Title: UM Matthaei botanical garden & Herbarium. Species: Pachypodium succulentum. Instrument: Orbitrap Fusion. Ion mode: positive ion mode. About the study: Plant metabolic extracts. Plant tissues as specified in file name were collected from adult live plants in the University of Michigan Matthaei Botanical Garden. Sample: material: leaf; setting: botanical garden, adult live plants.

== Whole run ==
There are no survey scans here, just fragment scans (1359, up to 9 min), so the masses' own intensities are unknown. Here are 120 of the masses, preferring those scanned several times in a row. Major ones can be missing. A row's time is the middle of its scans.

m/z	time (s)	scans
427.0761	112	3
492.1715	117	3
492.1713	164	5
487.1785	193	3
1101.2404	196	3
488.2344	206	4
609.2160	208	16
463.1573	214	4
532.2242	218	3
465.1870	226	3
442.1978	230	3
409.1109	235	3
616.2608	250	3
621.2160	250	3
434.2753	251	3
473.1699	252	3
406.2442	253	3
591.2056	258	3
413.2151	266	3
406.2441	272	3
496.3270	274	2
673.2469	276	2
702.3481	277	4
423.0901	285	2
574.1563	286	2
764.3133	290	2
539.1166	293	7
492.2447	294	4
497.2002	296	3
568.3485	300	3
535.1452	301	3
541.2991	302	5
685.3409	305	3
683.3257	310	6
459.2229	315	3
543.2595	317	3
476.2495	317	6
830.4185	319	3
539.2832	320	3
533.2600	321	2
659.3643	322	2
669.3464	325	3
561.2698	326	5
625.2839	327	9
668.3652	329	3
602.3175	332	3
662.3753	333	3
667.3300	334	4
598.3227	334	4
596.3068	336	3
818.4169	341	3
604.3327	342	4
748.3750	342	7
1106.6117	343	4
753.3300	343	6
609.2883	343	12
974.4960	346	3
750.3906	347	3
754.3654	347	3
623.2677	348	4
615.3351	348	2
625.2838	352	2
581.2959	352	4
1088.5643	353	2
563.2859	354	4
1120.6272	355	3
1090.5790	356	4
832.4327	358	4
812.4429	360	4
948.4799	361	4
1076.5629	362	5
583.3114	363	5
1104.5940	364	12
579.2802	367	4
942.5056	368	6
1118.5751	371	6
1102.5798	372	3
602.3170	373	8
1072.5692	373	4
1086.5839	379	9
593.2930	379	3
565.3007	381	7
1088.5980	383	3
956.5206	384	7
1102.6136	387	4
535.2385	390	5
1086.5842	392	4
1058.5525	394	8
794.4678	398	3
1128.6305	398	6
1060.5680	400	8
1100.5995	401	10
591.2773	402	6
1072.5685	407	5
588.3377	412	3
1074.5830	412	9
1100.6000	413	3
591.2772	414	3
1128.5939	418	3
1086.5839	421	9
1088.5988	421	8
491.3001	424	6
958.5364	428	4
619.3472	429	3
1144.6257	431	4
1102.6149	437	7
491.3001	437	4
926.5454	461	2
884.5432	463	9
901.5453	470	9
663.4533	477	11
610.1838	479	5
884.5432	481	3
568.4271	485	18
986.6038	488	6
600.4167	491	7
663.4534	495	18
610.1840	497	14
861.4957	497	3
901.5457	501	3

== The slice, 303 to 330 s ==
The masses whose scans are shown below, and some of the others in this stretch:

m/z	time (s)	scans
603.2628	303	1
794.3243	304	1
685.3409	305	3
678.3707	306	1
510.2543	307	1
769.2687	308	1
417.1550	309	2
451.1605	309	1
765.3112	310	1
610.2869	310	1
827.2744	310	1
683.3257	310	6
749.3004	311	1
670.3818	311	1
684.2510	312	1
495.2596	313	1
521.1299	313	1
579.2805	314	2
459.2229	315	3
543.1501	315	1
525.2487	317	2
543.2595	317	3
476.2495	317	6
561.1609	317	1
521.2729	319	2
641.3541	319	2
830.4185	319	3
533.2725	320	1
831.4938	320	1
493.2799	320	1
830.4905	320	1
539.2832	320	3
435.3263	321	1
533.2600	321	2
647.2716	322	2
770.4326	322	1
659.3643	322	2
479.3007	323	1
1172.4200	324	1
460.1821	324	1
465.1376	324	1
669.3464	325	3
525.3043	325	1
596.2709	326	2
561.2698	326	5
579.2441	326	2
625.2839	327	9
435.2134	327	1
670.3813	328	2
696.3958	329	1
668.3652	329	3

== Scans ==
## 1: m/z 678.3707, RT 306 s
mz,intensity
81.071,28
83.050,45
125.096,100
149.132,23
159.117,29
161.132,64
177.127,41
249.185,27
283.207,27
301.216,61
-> Likely formula C32H52O14 ([M+NH4]+, ion C32H56NO14+). This scan alone may not settle the call. Confidence 0.77.
Structure candidates for C32H52O14 [M+NH4]+, most likely first:
- CC1(C(=O)OC2OC(COC3OC(CO)C(O)C(O)C3O)C(O)C(O)C2O)CCCC2(C)C3CCC4CC3(CCC12)CC4(O)CO: 17%
- CC1(C(=O)OC2OC(CO)C(O)C(O)C2OC2OC(CO)C(O)C(O)C2O)CCCC2(C)C3CCC4CC3(CCC12)CC4(O)CO (in silico): 5%
- CC1(C(=O)OC2OC(CO)C(O)C(O)C2O)CCCC2(C)C3CCC4CC3(CCC12)CC4(CO)OC1OC(CO)C(O)C(O)C1O: 3%
- something else: 75%
Peaks:
- 301.216 = C20H29O2+
- 283.207 = C20H27O+
- 249.185 = C16H25O2+
- 177.127 = C12H17O+
- 161.132 = C12H17+
- 159.117 = C12H15+
- 149.132 = C11H17+
- 125.096 = C8H13O+
- 83.050 = C5H7O+
- 81.071 = C6H9+

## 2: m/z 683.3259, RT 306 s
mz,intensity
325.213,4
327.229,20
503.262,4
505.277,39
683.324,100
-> Elutes with scan 1, and together they fit one molecule, C32H52O14, as [M+NH4]+ there and [M+Na]+ here. The ion is then C32H52NaO14+.
Peaks:
- 683.324 = C32H52NaO14+ precursor
- 505.277 = C26H42NaO8+ loss of C6H10O6
- 503.262 = C26H40NaO8+ loss of C6H12O6
- 327.229 = C20H32NaO2+
- 325.213 = C20H30NaO2+

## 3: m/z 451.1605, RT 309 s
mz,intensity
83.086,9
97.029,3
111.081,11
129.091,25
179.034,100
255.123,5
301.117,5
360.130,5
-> Tentative composition C22H27O10+. Confidence 0.78.
Peaks:
- 255.123 = C13H19O5+ loss of C9H8O5
- 179.034 = C9H7O4+
- 129.091 = C7H13O2+
- 111.081 = C7H11O+
- 83.086 = C6H11+

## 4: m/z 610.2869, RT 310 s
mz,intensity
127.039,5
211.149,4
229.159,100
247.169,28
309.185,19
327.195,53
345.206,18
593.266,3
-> Tentative composition C30H44NO12+. This scan alone may not settle the call. Confidence 0.87.
Peaks:
- 345.206 = C21H29O4+
- 327.195 = C21H27O3+
- 309.185 = C21H25O2+
- 247.169 = C16H23O2+
- 229.159 = C16H21O+
- 127.039 = C6H7O3+

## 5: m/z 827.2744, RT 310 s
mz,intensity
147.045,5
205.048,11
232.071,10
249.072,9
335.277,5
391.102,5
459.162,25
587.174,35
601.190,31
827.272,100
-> Likely formula C39H48O18 ([M+Na]+, ion C39H48NaO18+). This scan alone may not settle the call. Confidence 0.89.
Peaks:
- 827.272 = C39H48NaO18+ precursor
- 459.162 = C22H28NaO9+
- 232.071 = C11H13NaO4+•
- 205.048 = C9H10NaO4+
- 147.045 = C9H7O2+

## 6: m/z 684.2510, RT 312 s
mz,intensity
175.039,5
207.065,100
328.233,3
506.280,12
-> Tentative composition C31H42NO16+. Confidence 0.51.
Peaks:
- 207.065 = C11H11O4+
- 175.039 = C10H7O3+

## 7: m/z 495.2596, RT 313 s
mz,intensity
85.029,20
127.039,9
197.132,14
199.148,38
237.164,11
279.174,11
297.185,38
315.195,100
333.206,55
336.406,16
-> Likely formula C26H38O9 ([M+H]+, ion C26H39O9+). Confidence 0.71.
Peaks:
- 333.206 = C20H29O4+ loss of C6H10O5
- 315.195 = C20H27O3+ loss of C6H12O6
- 297.185 = C20H25O2+ loss of C6H14O7
- 237.164 = C18H21+
- 199.148 = C15H19+
- 197.132 = C15H17+
- 127.039 = C6H7O3+
- 85.029 = C4H5O2+

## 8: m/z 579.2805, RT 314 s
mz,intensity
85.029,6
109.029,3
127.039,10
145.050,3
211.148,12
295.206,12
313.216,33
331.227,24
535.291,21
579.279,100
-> Likely formula C30H42O11 ([M+H]+, ion C30H43O11+). Confidence 0.74. Likely class: Steroids and steroid derivatives.
Peaks:
- 579.279 = C30H43O11+ precursor
- 535.291 = C29H43O9+ loss of CO2
- 331.227 = C21H31O3+
- 313.216 = C21H29O2+
- 295.206 = C21H27O+
- 211.148 = C16H19+
- 145.050 = C6H9O4+
- 127.039 = C6H7O3+
- 109.029 = C6H5O2+
- 85.029 = C4H5O2+

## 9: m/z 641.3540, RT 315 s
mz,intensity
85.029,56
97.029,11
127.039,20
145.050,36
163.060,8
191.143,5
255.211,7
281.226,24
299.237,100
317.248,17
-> Composition C33H53O12+; not identified further. Confidence 0.97. Likely class: Steroids and steroid derivatives.
Peaks:
- 317.248 = C21H33O2+
- 299.237 = C21H31O+
- 281.226 = C21H29+
- 255.211 = C19H27+
- 191.143 = C13H19O+
- 163.060 = C6H11O5+
- 145.050 = C6H9O4+
- 127.039 = C6H7O3+
- 97.029 = C5H5O2+
- 85.029 = C4H5O2+

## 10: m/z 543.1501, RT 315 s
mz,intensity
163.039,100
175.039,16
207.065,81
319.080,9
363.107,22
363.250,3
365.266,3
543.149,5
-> Tentatively 5-O-caffeoyl-4-O-sinapoylquinic acid, COc1cc(C=CC(=O)OC2C(O)CC(O)(C(=O)O)CC2OC(=O)C=Cc2ccc(O)c(O)c2)cc(OC)c1O (C27H28O13, [M+H-H2O]+). Confidence 0.65.
Structure candidates for C27H28O13 [M+H-H2O]+, most likely first:
- 5-O-caffeoyl-4-O-sinapoylquinic acid, COc1cc(C=CC(=O)OC2C(O)CC(O)(C(=O)O)CC2OC(=O)C=Cc2ccc(O)c(O)c2)cc(OC)c1O: 65%
- COc1cc(C=CC(=O)OC2(C(=O)O)CC(O)C(O)C(OC(=O)C=Cc3ccc(O)c(O)c3)C2)cc(OC)c1O: 5%
- COc1cc(C=CC(=O)OC2CC(O)(C(=O)O)CC(O)C2OC(=O)C=Cc2ccc(O)c(O)c2)cc(OC)c1O (in silico): 4%
- COc1cc(C=CC(=O)OC2CC(O)(C(=O)O)CC(OC(=O)C=Cc3ccc(O)c(O)c3)C2O)cc(OC)c1O (in silico): 3%
- something else: 23%
Peaks:
- 543.149 = C27H27O12+ precursor
- 363.107 = C18H19O8+ loss of C9H8O4
- 319.080 = C16H15O7+
- 207.065 = C11H11O4+
- 175.039 = C10H7O3+
- 163.039 = C9H7O3+

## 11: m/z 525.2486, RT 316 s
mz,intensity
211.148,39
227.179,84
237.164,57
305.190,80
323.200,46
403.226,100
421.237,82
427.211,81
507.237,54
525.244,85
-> Mass differences fit H2O to 507.237. Tentative formulas, best first: C30H37O8+, score 0.86. Under C30H37O8+: fragments: 507.237 C30H35O7+, 427.211 C25H31O6+, 421.237 C27H33O4+, 403.226 C27H31O3+, 323.200 C22H27O2+, 305.190 C22H25O+, 237.164 C18H21+, 227.179 C17H23+, 211.148 C16H19+.

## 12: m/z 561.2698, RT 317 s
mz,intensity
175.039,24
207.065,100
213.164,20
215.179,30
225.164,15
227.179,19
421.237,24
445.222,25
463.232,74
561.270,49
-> Tentative composition C30H41O10+. Confidence 0.79.
Peaks:
- 561.270 = C30H41O10+ precursor
- 463.232 = C25H35O8+ loss of C5H6O2
- 445.222 = C25H33O7+ loss of C5H8O3
- 421.237 = C27H33O4+ loss of C3H8O6
- 227.179 = C17H23+
- 225.164 = C17H21+
- 215.179 = C16H23+
- 213.164 = C16H21+
- 207.065 = C11H11O4+
- 175.039 = C10H7O3+

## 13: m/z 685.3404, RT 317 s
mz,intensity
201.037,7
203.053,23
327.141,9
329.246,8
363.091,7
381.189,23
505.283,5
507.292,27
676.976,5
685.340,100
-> Likely formula C32H54O14 ([M+Na]+, ion C32H54NaO14+). Confidence 0.91. Likely class: Prenol lipids.
Peaks:
- 685.340 = C32H54NaO14+ precursor
- 507.292 = C26H44NaO8+ loss of C6H10O6
- 381.189 = C18H30NaO7+
- 363.091 = C12H20NaO11+
- 329.246 = C20H34NaO2+
- 327.141 = C14H24NaO7+
- 203.053 = C6H12NaO6+
- 201.037 = C6H10NaO6+

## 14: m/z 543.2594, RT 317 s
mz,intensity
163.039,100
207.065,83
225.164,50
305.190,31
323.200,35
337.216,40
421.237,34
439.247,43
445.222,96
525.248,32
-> Tentative composition C30H39O9+. This ion alone may not settle the call. Confidence 0.77.
Peaks:
- 525.248 = C30H37O8+ loss of H2O
- 445.222 = C25H33O7+ loss of C5H6O2
- 439.247 = C27H35O5+ loss of C3H4O4
- 421.237 = C27H33O4+ loss of C3H6O5
- 337.216 = C23H29O2+
- 323.200 = C22H27O2+
- 305.190 = C22H25O+
- 225.164 = C17H21+
- 207.065 = C11H11O4+
- 163.039 = C9H7O3+

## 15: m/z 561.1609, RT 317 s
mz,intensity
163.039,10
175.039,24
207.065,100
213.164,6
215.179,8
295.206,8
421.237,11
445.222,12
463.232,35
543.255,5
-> Likely formula C27H28O13 ([M+H]+, ion C27H29O13+). Confidence 0.85.
Peaks:
- 215.179 = C16H23+
- 213.164 = C16H21+
- 207.065 = C11H11O4+
- 175.039 = C10H7O3+
- 163.039 = C9H7O3+

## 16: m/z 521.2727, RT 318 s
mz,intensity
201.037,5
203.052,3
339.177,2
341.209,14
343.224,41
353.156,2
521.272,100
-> Likely formula C26H42O9 ([M+Na]+, ion C26H42NaO9+). Confidence 0.99. Likely class: Prenol lipids.
Peaks:
- 521.272 = C26H42NaO9+ precursor
- 353.156 = C16H26NaO7+ loss of C10H16O2
- 343.224 = C20H32NaO3+ loss of C6H10O6
- 341.209 = C20H30NaO3+ loss of C6H12O6
- 203.052 = C6H12NaO6+
- 201.037 = C6H10NaO6+

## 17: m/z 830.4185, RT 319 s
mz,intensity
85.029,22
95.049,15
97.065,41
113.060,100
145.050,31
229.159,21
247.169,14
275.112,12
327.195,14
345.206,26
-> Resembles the [M+NH4]+ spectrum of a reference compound (COC1CC(OC2CCC3(C)C(=CCC4C3CCC3(C)C(C5=CC(=O)OC5)CCC43O)C2)OC(C)C1OC1OC(COC2OC(CO)C(O)C(O)C2O)C(O)C(O)C1O, m/z 858.4482); the precursor differs by -C2H4. 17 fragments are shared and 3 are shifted. That gives C40H60O17 ([M+NH4]+). The formula is firmer than the structure.
Peaks:
- 345.206 = C21H29O4+
- 327.195 = C21H27O3+
- 275.112 = C12H19O7+
- 145.050 = C6H9O4+
- 113.060 = C6H9O2+
- 97.065 = C6H9O+
- 95.049 = C6H7O+
- 85.029 = C4H5O2+

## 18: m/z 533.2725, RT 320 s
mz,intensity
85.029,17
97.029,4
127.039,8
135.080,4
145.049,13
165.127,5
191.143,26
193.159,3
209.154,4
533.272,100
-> Tentative composition C24H41N2O11+. This ion alone may not settle the call. Confidence 0.67.
Peaks:
- 533.272 = C24H41N2O11+ precursor
- 209.154 = C13H21O2+
- 193.159 = C13H21O+
- 191.143 = C13H19O+
- 165.127 = C11H17O+
- 145.049 = C6H9O4+
- 135.080 = C9H11O+
- 127.039 = C6H7O3+
- 97.029 = C5H5O2+
- 85.029 = C4H5O2+

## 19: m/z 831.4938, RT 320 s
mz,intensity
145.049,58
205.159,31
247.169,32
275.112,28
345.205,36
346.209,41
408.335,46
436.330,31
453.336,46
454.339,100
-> Tentative composition C42H72NO15+. What was isolated is the M+1 isotope of that ion. Confidence 0.59.

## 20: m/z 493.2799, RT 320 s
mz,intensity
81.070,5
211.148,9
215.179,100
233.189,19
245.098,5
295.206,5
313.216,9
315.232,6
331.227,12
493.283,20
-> Tentative composition C25H42NaO8+. This scan alone may not settle the call. Confidence 0.58.
Peaks:
- 493.283 = C25H42NaO8+ precursor
- 331.227 = C21H31O3+
- 315.232 = C21H31O2+
- 233.189 = C16H25O+
- 215.179 = C16H23+
- 211.148 = C16H19+
- 81.070 = C6H9+

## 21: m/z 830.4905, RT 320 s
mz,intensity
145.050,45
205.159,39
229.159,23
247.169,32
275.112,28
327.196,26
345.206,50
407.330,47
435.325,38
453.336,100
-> [M+NH4]+ of C42H68O15; a weak lead is 3-Glu-28-Glu-Bayogenin (NMR), CC1(C)CCC2(C(=O)OC3OC(CO)C(O)C(O)C3O)CCC3(C)C(=CCC4C5(C)CC(O)C(OC6OC(CO)C(O)C(O)C6O)C(C)(CO)C5CCC43C)C2C1 or something close to it. Confidence 0.58. Likely class: Prenol lipids.
Peaks:
- 453.336 = C30H45O3+
- 435.325 = C30H43O2+
- 407.330 = C29H43O+
- 345.206 = C21H29O4+
- 327.196 = C21H27O3+
- 275.112 = C12H19O7+
- 247.169 = C16H23O2+
- 229.159 = C16H21O+
- 205.159 = C14H21O+
- 145.050 = C6H9O4+

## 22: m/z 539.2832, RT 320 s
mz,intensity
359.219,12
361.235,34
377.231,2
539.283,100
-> Composition C26H44NaO10+; not identified further. Confidence 0.98.
Peaks:
- 539.283 = C26H44NaO10+ precursor
- 377.231 = C20H34NaO5+ loss of C6H10O5
- 361.235 = C20H34NaO4+ loss of C6H10O6
- 359.219 = C20H32NaO4+ loss of C6H12O6

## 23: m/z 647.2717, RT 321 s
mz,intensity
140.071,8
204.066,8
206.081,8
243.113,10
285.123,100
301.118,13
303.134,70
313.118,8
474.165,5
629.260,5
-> Tentative composition C33H43O13+. This scan alone may not settle the call. Some main peaks are unassigned, so the spectrum may be mixed.

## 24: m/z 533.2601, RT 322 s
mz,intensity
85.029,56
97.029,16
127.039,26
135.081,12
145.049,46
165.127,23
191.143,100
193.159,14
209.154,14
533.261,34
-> Composition C25H41O12+; not identified further. Confidence 0.98.
Peaks:
- 533.261 = C25H41O12+ precursor
- 209.154 = C13H21O2+
- 193.159 = C13H21O+
- 191.143 = C13H19O+
- 165.127 = C11H17O+
- 145.049 = C6H9O4+
- 135.081 = C9H11O+
- 127.039 = C6H7O3+
- 97.029 = C5H5O2+
- 85.029 = C4H5O2+

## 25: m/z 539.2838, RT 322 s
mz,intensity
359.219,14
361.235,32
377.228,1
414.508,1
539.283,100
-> Composition C26H44NaO10+; not identified further. Confidence 0.98.
Peaks:
- 539.283 = C26H44NaO10+ precursor
- 361.235 = C20H34NaO4+ loss of C6H10O6
- 359.219 = C20H32NaO4+ loss of C6H12O6

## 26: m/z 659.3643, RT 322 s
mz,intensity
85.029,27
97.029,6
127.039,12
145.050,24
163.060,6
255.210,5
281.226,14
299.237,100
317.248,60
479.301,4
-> Likely formula C33H54O13 ([M+H]+, ion C33H55O13+). Confidence 0.96. Likely class: Steroids and steroid derivatives.
Peaks:
- 317.248 = C21H33O2+
- 299.237 = C21H31O+
- 281.226 = C21H29+
- 255.210 = C19H27+
- 163.060 = C6H11O5+
- 145.050 = C6H9O4+
- 127.039 = C6H7O3+
- 97.029 = C5H5O2+
- 85.029 = C4H5O2+

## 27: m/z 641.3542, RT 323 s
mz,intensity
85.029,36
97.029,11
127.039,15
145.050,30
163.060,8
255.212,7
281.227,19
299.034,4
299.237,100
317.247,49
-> Elutes with scan 26, and together they fit one molecule, C33H54O13, as [M+H]+ there and [M+H-H2O]+ here. So this ion is probably C33H53O12+.
Peaks:
- 317.247 = C21H33O2+
- 299.237 = C21H31O+
- 255.212 = C19H27+
- 163.060 = C6H11O5+
- 145.050 = C6H9O4+
- 127.039 = C6H7O3+
- 97.029 = C5H5O2+
- 85.029 = C4H5O2+

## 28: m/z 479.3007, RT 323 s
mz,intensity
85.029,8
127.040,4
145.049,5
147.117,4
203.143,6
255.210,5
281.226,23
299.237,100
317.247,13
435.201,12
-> Composition C27H43O7+; not identified further. Confidence 0.99. Likely class: Steroids and steroid derivatives.
Structure candidates for C27H42O7 [M+H]+, most likely first:
- pregnenolone 3-glucoside, CC(=O)C1CCC2C3CC=C4CC(OC5OC(CO)C(O)C(O)C5O)CCC4(C)C3CCC12C: 19%
- something else: 81%
Peaks:
- 317.247 = C21H33O2+ loss of C6H10O5
- 299.237 = C21H31O+ loss of C6H12O6
- 281.226 = C21H29+ loss of C6H14O7
- 255.210 = C19H27+
- 203.143 = C14H19O+
- 145.049 = C6H9O4+
- 127.040 = C6H7O3+
- 85.029 = C4H5O2+

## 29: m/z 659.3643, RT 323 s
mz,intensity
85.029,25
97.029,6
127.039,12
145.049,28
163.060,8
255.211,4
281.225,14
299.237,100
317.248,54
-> Composition C33H55O13+; not identified further. Confidence 1.00. Likely class: Steroids and steroid derivatives.
Peaks:
- 317.248 = C21H33O2+
- 299.237 = C21H31O+
- 281.225 = C21H29+
- 163.060 = C6H11O5+
- 145.049 = C6H9O4+
- 127.039 = C6H7O3+
- 97.029 = C5H5O2+
- 85.029 = C4H5O2+

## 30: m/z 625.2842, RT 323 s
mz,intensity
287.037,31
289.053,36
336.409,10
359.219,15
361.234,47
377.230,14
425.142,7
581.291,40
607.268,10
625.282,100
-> Likely formula C29H46O13 ([M+Na]+, ion C29H46NaO13+). Confidence 0.94.
Peaks:
- 625.282 = C29H46NaO13+ precursor
- 425.142 = C18H26NaO10+
- 377.230 = C20H34NaO5+
- 361.234 = C20H34NaO4+
- 359.219 = C20H32NaO4+
- 289.053 = C9H14NaO9+
- 287.037 = C9H12NaO9+

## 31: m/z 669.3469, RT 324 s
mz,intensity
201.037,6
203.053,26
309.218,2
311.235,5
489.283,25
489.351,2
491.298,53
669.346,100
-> Likely formula C32H54O13 ([M+Na]+, ion C32H54NaO13+). Confidence 0.98. Likely class: Prenol lipids.
Structure candidates for C32H54O13 [M+Na]+, most likely first:
- Lyciumoside VIII, C=CC(C)(CCC=C(C)CCC=C(C)C(O)CC=C(C)COC1OC(CO)C(O)C(O)C1O)OC1OC(CO)C(O)C(O)C1O: 10%
- something else: 90%
Peaks:
- 669.346 = C32H54NaO13+ precursor
- 491.298 = C26H44NaO7+ loss of C6H10O6
- 489.283 = C26H42NaO7+ loss of C6H12O6
- 311.235 = C20H32NaO+
- 203.053 = C6H12NaO6+
- 201.037 = C6H10NaO6+

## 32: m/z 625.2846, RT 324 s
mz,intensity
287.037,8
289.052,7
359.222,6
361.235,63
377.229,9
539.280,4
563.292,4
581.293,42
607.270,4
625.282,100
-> Likely formula C29H46O13 ([M+Na]+, ion C29H46NaO13+). Confidence 0.97.
Peaks:
- 625.282 = C29H46NaO13+ precursor
- 581.293 = C28H46NaO11+ loss of CO2
- 539.280 = C26H44NaO10+ loss of C3H2O3
- 377.229 = C20H34NaO5+
- 361.235 = C20H34NaO4+
- 359.222 = C22H31O4+
- 289.052 = C9H14NaO9+
- 287.037 = C9H12NaO9+

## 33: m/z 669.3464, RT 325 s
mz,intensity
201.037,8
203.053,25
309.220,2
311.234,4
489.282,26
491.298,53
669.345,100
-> Likely formula C32H54O13 ([M+Na]+, ion C32H54NaO13+). Confidence 0.98. Likely class: Prenol lipids.
Structure candidates for C32H54O13 [M+Na]+, most likely first:
- Lyciumoside VIII, C=CC(C)(CCC=C(C)CCC=C(C)C(O)CC=C(C)COC1OC(CO)C(O)C(O)C1O)OC1OC(CO)C(O)C(O)C1O: 10%
- something else: 90%
Peaks:
- 669.345 = C32H54NaO13+ precursor
- 491.298 = C26H44NaO7+ loss of C6H10O6
- 489.282 = C26H42NaO7+ loss of C6H12O6
- 311.234 = C20H32NaO+
- 309.220 = C20H30NaO+
- 203.053 = C6H12NaO6+
- 201.037 = C6H10NaO6+

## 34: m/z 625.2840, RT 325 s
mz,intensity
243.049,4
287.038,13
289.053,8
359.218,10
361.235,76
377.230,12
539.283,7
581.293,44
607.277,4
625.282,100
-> Likely formula C29H46O13 ([M+Na]+, ion C29H46NaO13+). Confidence 0.97.
Peaks:
- 625.282 = C29H46NaO13+ precursor
- 581.293 = C28H46NaO11+ loss of CO2
- 539.283 = C26H44NaO10+ loss of C3H2O3
- 377.230 = C20H34NaO5+
- 361.235 = C20H34NaO4+
- 359.218 = C20H32NaO4+
- 289.053 = C9H14NaO9+
- 287.038 = C9H12NaO9+

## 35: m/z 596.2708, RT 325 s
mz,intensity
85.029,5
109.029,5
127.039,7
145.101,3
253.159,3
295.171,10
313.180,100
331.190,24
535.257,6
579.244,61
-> Likely formula C29H38O12 ([M+NH4]+, ion C29H42NO12+). Confidence 0.98.
Peaks:
- 579.244 = C29H39O12+ loss of NH3
- 535.257 = C28H39O10+ loss of CH3NO2
- 331.190 = C20H27O4+
- 313.180 = C20H25O3+
- 295.171 = C20H23O2+
- 127.039 = C6H7O3+
- 109.029 = C6H5O2+
- 85.029 = C4H5O2+

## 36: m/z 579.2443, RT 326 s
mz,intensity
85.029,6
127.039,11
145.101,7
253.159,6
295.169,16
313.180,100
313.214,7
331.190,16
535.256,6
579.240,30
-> Comes out with scan 35, and the two masses fit one molecule, C29H38O12, as [M+NH4]+ there and [M+H]+ here. That would make the ion C29H39O12+.
Peaks:
- 579.240 = C29H39O12+ precursor
- 535.256 = C28H39O10+ loss of CO2
- 331.190 = C20H27O4+
- 313.180 = C20H25O3+
- 295.169 = C20H23O2+
- 253.159 = C18H21O+
- 145.101 = C11H13+
- 127.039 = C6H7O3+
- 85.029 = C4H5O2+

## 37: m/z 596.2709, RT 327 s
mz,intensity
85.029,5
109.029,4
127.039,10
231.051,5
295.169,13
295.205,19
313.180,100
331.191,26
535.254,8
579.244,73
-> Likely formula C29H38O12 ([M+NH4]+, ion C29H42NO12+). Confidence 0.98.
Peaks:
- 579.244 = C29H39O12+ loss of NH3
- 535.254 = C28H39O10+ loss of CH3NO2
- 331.191 = C20H27O4+
- 313.180 = C20H25O3+
- 295.205 = C21H27O+
- 295.169 = C20H23O2+
- 231.051 = C9H11O7+
- 127.039 = C6H7O3+
- 109.029 = C6H5O2+
- 85.029 = C4H5O2+

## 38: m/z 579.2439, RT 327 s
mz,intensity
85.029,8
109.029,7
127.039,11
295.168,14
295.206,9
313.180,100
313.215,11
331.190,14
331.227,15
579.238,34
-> Comes out with scan 35, and together they fit one molecule, C29H38O12, as [M+NH4]+ there and [M+H]+ here. So this ion is probably C29H39O12+.
Peaks:
- 579.238 = C29H39O12+ precursor
- 331.227 = C21H31O3+
- 331.190 = C20H27O4+
- 313.215 = C21H29O2+
- 313.180 = C20H25O3+
- 295.206 = C21H27O+
- 295.168 = C20H23O2+
- 127.039 = C6H7O3+
- 109.029 = C6H5O2+
- 85.029 = C4H5O2+

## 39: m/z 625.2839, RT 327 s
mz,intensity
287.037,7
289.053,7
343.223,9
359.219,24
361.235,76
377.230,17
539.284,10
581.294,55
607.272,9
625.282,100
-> Likely formula C29H46O13 ([M+Na]+, ion C29H46NaO13+). Confidence 0.97.
Peaks:
- 625.282 = C29H46NaO13+ precursor
- 607.272 = C29H44NaO12+ loss of H2O
- 581.294 = C28H46NaO11+ loss of CO2
- 539.284 = C26H44NaO10+ loss of C3H2O3
- 377.230 = C20H34NaO5+
- 361.235 = C20H34NaO4+
- 359.219 = C20H32NaO4+
- 343.223 = C20H32NaO3+
- 289.053 = C9H14NaO9+
- 287.037 = C9H12NaO9+

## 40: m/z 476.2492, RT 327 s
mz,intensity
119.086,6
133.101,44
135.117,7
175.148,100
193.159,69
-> Likely formula C22H34O10 ([M+NH4]+, ion C22H38NO10+). Confidence 0.95.
Structure candidates for C22H34O10 [M+NH4]+, most likely first:
- CC1=CC(=O)CC(C)(C)C1CCC(C)OC1OC(COC(=O)CC(=O)O)C(O)C(O)C1O: 26%
- something else: 74%
Peaks:
- 193.159 = C13H21O+
- 175.148 = C13H19+
- 135.117 = C10H15+
- 133.101 = C10H13+
- 119.086 = C9H11+

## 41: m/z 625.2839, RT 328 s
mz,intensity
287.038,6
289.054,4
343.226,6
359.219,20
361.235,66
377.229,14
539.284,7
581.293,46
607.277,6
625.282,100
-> Likely formula C29H46O13 ([M+Na]+, ion C29H46NaO13+). Confidence 0.97.
Peaks:
- 625.282 = C29H46NaO13+ precursor
- 581.293 = C28H46NaO11+ loss of CO2
- 539.284 = C26H44NaO10+ loss of C3H2O3
- 377.229 = C20H34NaO5+
- 361.235 = C20H34NaO4+
- 359.219 = C20H32NaO4+
- 289.054 = C9H14NaO9+
- 287.038 = C9H12NaO9+

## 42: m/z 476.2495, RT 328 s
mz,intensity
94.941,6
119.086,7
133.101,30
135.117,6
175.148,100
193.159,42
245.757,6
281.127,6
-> Likely formula C22H34O10 ([M+NH4]+, ion C22H38NO10+). Confidence 0.95.
Structure candidates for C22H34O10 [M+NH4]+, most likely first:
- CC1=CC(=O)CC(C)(C)C1CCC(C)OC1OC(COC(=O)CC(=O)O)C(O)C(O)C1O: 26%
- something else: 74%
Peaks:
- 193.159 = C13H21O+
- 175.148 = C13H19+
- 135.117 = C10H15+
- 133.101 = C10H13+
- 119.086 = C9H11+

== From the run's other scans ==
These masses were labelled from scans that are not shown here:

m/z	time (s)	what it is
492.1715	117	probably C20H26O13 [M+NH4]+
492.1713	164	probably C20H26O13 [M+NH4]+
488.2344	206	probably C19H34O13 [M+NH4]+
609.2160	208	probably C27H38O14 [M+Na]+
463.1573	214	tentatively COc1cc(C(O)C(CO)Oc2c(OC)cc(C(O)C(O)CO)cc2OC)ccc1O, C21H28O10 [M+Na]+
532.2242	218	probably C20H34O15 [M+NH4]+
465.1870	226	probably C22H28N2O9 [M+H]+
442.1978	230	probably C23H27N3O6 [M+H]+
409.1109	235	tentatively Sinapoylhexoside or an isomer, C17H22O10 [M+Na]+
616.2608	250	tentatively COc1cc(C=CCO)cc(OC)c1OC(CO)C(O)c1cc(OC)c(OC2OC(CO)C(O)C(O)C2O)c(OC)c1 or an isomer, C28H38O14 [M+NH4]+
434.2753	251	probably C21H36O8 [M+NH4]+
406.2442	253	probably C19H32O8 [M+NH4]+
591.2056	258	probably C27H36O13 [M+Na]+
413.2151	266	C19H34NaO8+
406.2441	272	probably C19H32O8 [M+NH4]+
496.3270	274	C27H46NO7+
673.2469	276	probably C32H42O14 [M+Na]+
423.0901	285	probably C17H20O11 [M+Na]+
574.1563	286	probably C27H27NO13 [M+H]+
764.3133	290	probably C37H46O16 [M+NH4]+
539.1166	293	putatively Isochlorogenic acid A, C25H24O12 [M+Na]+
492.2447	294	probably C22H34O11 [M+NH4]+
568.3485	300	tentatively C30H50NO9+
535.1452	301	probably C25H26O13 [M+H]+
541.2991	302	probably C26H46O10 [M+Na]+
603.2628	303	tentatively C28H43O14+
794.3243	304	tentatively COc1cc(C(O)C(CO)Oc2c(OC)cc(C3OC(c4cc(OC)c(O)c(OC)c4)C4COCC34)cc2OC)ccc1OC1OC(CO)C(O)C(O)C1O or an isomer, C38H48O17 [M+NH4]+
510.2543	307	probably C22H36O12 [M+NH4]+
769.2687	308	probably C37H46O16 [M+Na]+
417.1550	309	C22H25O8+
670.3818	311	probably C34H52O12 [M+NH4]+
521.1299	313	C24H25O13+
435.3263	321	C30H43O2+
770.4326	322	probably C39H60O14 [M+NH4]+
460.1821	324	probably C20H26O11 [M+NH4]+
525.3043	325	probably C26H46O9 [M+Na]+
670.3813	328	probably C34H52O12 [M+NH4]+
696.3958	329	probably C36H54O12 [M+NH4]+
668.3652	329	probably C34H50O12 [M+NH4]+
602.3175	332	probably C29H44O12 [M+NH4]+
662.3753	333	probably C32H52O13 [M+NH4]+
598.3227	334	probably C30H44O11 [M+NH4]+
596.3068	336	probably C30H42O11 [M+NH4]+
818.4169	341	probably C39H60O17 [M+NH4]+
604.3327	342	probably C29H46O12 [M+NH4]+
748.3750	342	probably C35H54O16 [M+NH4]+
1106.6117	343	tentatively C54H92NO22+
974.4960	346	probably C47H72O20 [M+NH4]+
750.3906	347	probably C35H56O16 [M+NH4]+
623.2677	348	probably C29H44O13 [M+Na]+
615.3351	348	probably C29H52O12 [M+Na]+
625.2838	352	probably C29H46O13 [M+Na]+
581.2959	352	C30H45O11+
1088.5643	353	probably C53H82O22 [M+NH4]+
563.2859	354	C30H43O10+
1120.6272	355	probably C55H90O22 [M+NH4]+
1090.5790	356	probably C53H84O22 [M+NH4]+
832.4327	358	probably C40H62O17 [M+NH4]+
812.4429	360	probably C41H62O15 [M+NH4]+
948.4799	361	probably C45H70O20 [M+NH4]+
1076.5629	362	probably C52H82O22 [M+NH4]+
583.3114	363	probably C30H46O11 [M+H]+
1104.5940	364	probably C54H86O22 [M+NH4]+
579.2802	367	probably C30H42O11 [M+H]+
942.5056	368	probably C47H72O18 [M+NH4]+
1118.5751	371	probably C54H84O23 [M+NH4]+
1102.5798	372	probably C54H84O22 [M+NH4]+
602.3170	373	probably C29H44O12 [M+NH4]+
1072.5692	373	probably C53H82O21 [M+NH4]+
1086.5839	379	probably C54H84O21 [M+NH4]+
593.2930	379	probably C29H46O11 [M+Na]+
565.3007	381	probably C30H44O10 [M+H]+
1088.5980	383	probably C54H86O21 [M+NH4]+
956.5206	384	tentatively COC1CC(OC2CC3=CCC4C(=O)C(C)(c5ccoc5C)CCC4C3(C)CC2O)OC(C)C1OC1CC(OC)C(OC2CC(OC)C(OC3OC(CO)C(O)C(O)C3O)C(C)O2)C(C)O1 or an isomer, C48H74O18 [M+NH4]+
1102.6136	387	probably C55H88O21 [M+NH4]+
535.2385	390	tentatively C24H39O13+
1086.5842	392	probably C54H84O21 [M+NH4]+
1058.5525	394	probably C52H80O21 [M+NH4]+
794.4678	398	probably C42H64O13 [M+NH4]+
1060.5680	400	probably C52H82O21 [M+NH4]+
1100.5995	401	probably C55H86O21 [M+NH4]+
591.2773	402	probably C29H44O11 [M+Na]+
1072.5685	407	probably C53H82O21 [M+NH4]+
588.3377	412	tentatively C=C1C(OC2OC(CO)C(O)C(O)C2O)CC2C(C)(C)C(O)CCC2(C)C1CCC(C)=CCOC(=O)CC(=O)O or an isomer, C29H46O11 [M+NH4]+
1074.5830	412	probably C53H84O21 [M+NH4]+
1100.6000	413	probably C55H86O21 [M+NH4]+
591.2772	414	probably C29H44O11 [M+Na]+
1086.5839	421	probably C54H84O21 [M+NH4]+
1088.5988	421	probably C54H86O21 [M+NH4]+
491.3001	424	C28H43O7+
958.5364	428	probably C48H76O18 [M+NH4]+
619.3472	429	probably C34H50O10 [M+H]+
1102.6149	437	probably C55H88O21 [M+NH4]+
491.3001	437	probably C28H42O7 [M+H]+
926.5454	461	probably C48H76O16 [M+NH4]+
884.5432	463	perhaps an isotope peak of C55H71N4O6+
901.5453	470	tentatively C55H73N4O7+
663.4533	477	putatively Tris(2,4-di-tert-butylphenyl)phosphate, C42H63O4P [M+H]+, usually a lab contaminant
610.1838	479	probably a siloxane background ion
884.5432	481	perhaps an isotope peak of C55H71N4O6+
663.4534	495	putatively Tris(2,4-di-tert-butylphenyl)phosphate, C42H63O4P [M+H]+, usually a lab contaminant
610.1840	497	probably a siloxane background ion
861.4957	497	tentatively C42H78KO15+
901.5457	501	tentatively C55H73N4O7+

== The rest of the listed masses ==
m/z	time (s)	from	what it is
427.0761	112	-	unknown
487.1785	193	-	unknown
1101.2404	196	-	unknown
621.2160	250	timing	probably [M+Na]+ of the molecule that gives 616.2608 (C28H38O14)
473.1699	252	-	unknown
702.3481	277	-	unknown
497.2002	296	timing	probably [M+Na]+ of the molecule that gives 492.2447 (C22H34O11)
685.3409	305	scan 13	probably C32H54O14 [M+Na]+
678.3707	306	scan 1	probably C32H52O14 [M+NH4]+
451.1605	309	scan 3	tentatively C22H27O10+
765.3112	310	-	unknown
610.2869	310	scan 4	tentatively C30H44NO12+
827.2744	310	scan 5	probably C39H48O18 [M+Na]+
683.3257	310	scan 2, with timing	probably [M+Na]+ of the molecule that gives 678.3707 (C32H52O14)
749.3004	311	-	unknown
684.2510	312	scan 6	tentatively C31H42NO16+
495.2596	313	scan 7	probably C26H38O9 [M+H]+
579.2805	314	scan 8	probably C30H42O11 [M+H]+
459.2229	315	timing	probably [M+H]+ of the molecule that gives 476.2495 (C22H34O10)
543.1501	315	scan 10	tentatively 5-O-caffeoyl-4-O-sinapoylquinic acid, C27H28O13 [M+H-H2O]+
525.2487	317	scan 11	unknown
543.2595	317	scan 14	tentatively C30H39O9+
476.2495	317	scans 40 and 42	probably C22H34O10 [M+NH4]+
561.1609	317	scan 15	probably C27H28O13 [M+H]+
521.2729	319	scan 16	probably C26H42O9 [M+Na]+
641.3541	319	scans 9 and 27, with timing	probably [M+H-H2O]+ of the molecule that gives 659.3643 (C33H54O13)
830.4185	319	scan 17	probably C40H60O17 [M+NH4]+
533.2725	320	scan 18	tentatively C24H41N2O11+
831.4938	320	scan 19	perhaps an isotope peak of C42H72NO15+
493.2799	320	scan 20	tentatively C25H42NaO8+
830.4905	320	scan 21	tentatively 3-Glu-28-Glu-Bayogenin (NMR) or an isomer, C42H68O15 [M+NH4]+
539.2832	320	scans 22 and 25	C26H44NaO10+
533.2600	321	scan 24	C25H41O12+
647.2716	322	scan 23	tentatively C33H43O13+ (the spectrum may be mixed)
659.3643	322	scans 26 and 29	probably C33H54O13 [M+H]+
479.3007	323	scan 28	C27H43O7+
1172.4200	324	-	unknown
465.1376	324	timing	probably [M+Na]+ of the molecule that gives 460.1821 (C20H26O11)
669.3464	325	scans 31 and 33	probably C32H54O13 [M+Na]+
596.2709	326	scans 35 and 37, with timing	probably [M+NH4]+ of the molecule that gives 579.2441 (C29H38O12)
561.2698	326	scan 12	tentatively C30H41O10+
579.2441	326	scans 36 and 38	probably C29H38O12 [M+H]+
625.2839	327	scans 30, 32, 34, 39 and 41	probably C29H46O13 [M+Na]+
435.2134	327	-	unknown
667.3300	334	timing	probably [M+Na]+ of the molecule that gives 662.3753 (C32H52O13)
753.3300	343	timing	probably [M+Na]+ of the molecule that gives 748.3750 (C35H54O16)
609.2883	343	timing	probably [M+Na]+ of the molecule that gives 604.3327 (C29H46O12)
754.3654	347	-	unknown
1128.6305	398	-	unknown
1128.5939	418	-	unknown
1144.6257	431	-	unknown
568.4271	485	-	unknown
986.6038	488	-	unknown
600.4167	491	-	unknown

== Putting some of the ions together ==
- At 250 s, 2 masses probably come from one molecule, tentatively COc1cc(C=CCO)cc(OC)c1OC(CO)C(O)c1cc(OC)c(OC2OC(CO)C(O)C(O)C2O)c(OC)c1 or an isomer (C28H38O14): 616.2608 [M+NH4]+ and 621.2160 [M+Na]+.
- At 294 s, 2 masses probably come from one molecule, C22H34O11: 492.2447 [M+NH4]+ and 497.2002 [M+Na]+.
- At 306 s, 2 masses probably come from one molecule, C32H52O14: 678.3707 [M+NH4]+ and 683.3257 [M+Na]+.
- At 317 s, 2 masses probably come from one molecule, C22H34O10: 476.2495 [M+NH4]+ and 459.2229 [M+H]+.
- At 322 s, 2 masses probably come from one molecule, C33H54O13: 659.3643 [M+H]+ and 641.3541 [M+H-H2O]+.
- At 324 s, 2 masses probably come from one molecule, C20H26O11: 460.1821 [M+NH4]+ and 465.1376 [M+Na]+.
- At 326 s, 2 masses probably come from one molecule, C29H38O12: 579.2441 [M+H]+ and 596.2709 [M+NH4]+.
- At 333 s, 2 masses probably come from one molecule, C32H52O13: 662.3753 [M+NH4]+ and 667.3300 [M+Na]+.
- At 342 s, 2 masses probably come from one molecule, C29H46O12: 604.3327 [M+NH4]+ and 609.2883 [M+Na]+.
- At 342 s, 2 masses probably come from one molecule, C35H54O16: 748.3750 [M+NH4]+ and 753.3300 [M+Na]+.